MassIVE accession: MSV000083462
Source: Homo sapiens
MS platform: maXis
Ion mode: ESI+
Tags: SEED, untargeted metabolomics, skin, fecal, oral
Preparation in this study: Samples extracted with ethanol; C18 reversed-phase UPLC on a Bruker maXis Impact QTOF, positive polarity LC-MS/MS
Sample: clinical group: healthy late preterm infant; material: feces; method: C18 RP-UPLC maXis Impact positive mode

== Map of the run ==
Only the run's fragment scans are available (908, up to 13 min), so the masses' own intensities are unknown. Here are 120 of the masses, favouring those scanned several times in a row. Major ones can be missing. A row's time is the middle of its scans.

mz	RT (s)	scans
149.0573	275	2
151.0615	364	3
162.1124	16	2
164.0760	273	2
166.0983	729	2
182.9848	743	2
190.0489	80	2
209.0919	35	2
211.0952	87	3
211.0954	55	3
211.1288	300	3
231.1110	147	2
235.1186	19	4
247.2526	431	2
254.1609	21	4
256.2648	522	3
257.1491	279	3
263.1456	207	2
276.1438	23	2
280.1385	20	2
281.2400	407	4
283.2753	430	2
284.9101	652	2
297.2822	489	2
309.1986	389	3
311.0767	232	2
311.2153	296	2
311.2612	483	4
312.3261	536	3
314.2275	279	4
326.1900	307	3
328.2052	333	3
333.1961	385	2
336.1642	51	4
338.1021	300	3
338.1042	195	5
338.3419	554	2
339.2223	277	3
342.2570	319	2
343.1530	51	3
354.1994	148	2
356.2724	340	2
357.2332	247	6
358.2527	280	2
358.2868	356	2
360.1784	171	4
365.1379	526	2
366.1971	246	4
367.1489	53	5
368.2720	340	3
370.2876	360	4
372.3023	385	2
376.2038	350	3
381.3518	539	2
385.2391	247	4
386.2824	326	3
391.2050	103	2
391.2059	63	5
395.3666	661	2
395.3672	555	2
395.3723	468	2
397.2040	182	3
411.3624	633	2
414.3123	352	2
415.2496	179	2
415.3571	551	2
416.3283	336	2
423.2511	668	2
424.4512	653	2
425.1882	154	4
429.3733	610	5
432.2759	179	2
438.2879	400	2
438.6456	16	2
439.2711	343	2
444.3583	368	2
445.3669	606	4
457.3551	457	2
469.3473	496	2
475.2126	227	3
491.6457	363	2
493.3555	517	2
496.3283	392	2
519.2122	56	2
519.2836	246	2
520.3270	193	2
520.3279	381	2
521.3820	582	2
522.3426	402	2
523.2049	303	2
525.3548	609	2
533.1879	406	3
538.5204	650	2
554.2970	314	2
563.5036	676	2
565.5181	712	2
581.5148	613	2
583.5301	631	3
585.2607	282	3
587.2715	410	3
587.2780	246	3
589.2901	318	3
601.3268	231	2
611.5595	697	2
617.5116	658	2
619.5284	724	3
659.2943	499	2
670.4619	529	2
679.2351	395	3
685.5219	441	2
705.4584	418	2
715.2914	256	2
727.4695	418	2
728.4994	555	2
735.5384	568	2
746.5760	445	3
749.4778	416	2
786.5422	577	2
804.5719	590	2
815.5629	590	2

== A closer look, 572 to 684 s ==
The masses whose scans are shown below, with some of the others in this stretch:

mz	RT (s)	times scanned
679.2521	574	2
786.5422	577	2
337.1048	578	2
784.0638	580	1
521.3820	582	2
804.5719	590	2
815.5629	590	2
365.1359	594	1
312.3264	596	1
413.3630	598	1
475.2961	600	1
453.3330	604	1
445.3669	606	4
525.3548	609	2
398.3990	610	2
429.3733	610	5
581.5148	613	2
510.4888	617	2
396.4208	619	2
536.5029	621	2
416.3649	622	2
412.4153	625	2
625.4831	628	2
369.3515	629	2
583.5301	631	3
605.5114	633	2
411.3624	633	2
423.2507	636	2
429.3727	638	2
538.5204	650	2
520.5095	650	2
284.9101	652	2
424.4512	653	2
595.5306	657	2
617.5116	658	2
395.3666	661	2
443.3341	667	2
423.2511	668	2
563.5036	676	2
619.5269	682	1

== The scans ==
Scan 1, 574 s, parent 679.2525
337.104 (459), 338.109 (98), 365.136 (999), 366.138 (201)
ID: Tentative formulas, best first: C40H39O10+ 0.14.

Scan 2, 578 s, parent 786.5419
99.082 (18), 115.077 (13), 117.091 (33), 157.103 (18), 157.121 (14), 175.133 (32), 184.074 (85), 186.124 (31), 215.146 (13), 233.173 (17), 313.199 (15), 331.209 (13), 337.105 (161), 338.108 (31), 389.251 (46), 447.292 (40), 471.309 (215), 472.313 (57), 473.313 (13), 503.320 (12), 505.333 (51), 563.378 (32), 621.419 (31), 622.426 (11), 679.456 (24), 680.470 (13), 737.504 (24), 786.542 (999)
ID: Tentative composition C44H78NNaO7P+. Another ion of the same compound would help confirm this.

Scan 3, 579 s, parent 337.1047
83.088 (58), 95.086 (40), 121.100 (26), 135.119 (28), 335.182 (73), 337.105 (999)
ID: Tentative composition C18H18NaO5+.

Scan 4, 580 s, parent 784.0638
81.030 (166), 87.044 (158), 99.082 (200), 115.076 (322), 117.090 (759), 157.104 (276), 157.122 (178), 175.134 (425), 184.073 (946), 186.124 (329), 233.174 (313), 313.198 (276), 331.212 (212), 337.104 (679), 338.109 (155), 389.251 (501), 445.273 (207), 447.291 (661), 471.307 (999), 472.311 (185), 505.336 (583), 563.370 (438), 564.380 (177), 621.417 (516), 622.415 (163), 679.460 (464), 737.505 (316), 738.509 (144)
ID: Fragments with one fitting formula: 99.082 C6H11O+, 87.044 C4H7O2+.

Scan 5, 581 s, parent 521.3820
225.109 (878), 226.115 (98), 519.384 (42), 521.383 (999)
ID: Tentative composition C29H54NaO6+. A better scan would help confirm this. Estimated probability 0.71.

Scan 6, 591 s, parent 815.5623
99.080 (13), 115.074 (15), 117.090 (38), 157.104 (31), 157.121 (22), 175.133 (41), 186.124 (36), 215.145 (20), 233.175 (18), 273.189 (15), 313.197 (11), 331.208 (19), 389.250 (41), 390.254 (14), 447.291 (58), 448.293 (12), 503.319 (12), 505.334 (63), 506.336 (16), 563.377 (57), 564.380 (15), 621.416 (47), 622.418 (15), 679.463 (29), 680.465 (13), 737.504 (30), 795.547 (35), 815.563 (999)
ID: Tentative composition C46H81NaO8P+. Another ion of the same compound would help confirm this. Estimated probability 0.68.

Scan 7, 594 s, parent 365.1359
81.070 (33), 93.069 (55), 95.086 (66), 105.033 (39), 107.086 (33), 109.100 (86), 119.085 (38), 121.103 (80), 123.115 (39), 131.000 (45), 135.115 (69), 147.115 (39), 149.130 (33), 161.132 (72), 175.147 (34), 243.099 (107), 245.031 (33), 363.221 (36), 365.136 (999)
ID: Tentative composition C20H22NaO5+. Estimated probability 0.58.

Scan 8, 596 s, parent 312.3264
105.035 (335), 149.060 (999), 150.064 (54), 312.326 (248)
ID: Tentative composition C20H42NO+. The call may need more than this one scan. Some main peaks are unassigned, so the spectrum may be mixed.

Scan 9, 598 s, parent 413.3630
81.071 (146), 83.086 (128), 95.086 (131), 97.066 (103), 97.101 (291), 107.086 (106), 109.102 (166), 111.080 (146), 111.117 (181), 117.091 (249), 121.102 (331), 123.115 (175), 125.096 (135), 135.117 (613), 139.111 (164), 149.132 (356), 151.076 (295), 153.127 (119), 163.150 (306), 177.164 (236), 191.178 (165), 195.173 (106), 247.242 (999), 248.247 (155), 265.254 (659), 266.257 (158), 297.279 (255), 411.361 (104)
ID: Assigned ions: 265.254 C18H33O+, 149.132 C11H17+, 135.117 C10H15+, 121.102 C9H13+. Likely formula C25H48O4 ([M+H]+, ion C25H49O4+). Estimated probability 0.89. Likely class: Fatty Acyls.
Chance of each structure for C25H48O4 [M+H]+: CCCCCCC(CCCCCCCCCCC(=O)OC)OC(=O)CCCCC (in silico): 0.05 | CCCCCCCCCC(CCCCCCCC(=O)OC)OC(=O)CCCCC (in silico): 0.05 | CCCCCCCCCCC(CCCCCCC(=O)OC)OC(=O)CCCCC (in silico): 0.03 | not listed: 0.87

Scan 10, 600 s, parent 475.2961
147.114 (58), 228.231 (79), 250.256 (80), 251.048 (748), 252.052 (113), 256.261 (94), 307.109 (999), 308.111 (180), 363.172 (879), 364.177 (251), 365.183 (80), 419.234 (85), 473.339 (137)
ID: Peaks explained: 419.234 C24H36O4P+, 363.172 C20H28O4P+, 307.109 C16H20O4P+. Likely formula C28H43O4P ([M+H]+, ion C28H44O4P+). Estimated probability 0.89. Likely class: Organic phosphoric acids and derivatives.

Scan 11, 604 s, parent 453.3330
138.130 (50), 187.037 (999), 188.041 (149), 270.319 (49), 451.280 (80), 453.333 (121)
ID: Tentative composition C28H46NaO3+. Another ion of the same compound would help confirm this. Estimated probability 0.70.

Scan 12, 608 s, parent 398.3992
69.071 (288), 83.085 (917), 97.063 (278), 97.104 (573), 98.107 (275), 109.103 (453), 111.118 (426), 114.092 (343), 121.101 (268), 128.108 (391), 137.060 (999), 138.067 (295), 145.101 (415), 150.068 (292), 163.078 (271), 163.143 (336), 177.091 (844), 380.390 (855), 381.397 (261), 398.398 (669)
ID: Neutral losses: H2O to 380.390. Tentative composition C25H52NO2+. A better scan would help confirm this.

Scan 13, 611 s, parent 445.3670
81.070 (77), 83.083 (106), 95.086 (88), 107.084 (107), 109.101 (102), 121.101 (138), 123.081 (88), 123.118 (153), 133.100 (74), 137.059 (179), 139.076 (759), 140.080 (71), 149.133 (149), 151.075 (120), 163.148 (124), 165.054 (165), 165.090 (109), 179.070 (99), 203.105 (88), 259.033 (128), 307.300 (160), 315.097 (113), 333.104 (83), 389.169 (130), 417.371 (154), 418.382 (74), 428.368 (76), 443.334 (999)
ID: Neutral losses: CO to 417.371. Likely formula C29H48O3 ([M+H]+, ion C29H49O3+). Estimated probability 0.72. Likely class: Prenol lipids. A better scan would help confirm this.
Chance of each structure for C29H48O3 [M+H]+: Cc1c(C)c2c(c(C)c1O)CCC(C)(CCCC(C)CCCC(C)CCCC(C)C=O)O2 (in silico): 0.06 | Cc1c(C)c2c(c(C)c1O)CC(=O)C(C)(CCCC(C)CCCC(C)CCCC(C)C)O2: 0.03 | Cc1c(C)c2c(c(C)c1O)CCC(C)(CCCC(C)CCCC(C)CCCC1(C)CO1)O2 (in silico): 0.03 | not listed: 0.88

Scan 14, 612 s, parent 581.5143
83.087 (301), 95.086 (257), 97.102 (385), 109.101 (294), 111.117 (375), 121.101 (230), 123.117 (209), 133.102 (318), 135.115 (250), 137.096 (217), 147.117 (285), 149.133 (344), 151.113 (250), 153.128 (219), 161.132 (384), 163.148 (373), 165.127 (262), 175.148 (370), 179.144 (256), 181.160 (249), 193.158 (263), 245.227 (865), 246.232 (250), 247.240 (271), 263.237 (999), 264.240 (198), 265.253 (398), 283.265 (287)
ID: Peaks explained: 265.253 C18H33O+, 263.237 C18H31O+, 245.227 C18H29+, 161.132 C12H17+, 111.117 C8H15+, 97.102 C7H13+. Tentative composition C36H69O5+. Estimated probability 0.72.

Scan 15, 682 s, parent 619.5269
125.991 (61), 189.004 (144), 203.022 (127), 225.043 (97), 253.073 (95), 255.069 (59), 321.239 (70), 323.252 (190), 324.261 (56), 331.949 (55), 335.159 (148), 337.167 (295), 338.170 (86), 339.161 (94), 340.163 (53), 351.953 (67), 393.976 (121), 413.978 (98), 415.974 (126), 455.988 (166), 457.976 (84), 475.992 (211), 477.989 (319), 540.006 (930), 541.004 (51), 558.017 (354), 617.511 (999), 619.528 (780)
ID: Tentative composition C37H72NaO5+. Another ion of the same compound would help confirm this. Some main peaks are unassigned, so the spectrum may be mixed.

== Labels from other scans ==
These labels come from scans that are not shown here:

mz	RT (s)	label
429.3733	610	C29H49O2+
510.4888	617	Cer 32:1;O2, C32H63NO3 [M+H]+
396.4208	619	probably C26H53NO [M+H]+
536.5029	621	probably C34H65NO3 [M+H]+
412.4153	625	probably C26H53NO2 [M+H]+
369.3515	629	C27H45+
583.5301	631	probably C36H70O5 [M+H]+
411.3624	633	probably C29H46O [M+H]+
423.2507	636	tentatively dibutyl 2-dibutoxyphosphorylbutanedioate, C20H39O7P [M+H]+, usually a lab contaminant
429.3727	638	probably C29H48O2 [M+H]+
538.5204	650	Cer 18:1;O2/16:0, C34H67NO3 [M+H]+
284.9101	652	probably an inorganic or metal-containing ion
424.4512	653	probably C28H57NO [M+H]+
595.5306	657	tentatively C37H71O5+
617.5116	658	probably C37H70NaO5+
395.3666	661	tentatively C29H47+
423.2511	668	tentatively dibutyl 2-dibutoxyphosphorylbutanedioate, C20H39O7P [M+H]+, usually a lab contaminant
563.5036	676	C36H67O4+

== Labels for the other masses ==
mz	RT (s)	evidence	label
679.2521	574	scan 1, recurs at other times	no label (perhaps background, or a peak's tail)
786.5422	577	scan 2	tentatively C44H78NNaO7P+
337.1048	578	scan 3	tentatively C18H18NaO5+
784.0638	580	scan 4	no label
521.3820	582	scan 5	tentatively C29H54NaO6+
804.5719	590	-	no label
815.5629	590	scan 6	tentatively C46H81NaO8P+
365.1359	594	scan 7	tentatively C20H22NaO5+
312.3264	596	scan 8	tentatively C20H42NO+ (the spectrum may be mixed)
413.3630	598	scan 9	probably C25H48O4 [M+H]+
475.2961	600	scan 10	probably C28H43O4P [M+H]+
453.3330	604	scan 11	tentatively C28H46NaO3+
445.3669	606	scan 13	probably C29H48O3 [M+H]+
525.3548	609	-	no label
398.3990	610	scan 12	tentatively C25H52NO2+
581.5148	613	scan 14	tentatively C36H69O5+
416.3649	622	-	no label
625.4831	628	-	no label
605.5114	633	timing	probably [M+Na]+ of the molecule that gives 583.5301 (C36H70O5)
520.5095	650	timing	probably [M+H-H2O]+ of the molecule that gives 538.5204 (Cer 18:1;O2/16:0)
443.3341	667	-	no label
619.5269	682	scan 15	tentatively C37H72NaO5+ (the spectrum may be mixed)

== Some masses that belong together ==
- At 631 s, 2 masses probably come from one molecule, C36H70O5: 583.5301 [M+H]+ and 605.5114 [M+Na]+.
- At 650 s, 2 masses probably come from one molecule, Cer 18:1;O2/16:0 (C34H67NO3): 538.5204 [M+H]+ and 520.5095 [M+H-H2O]+.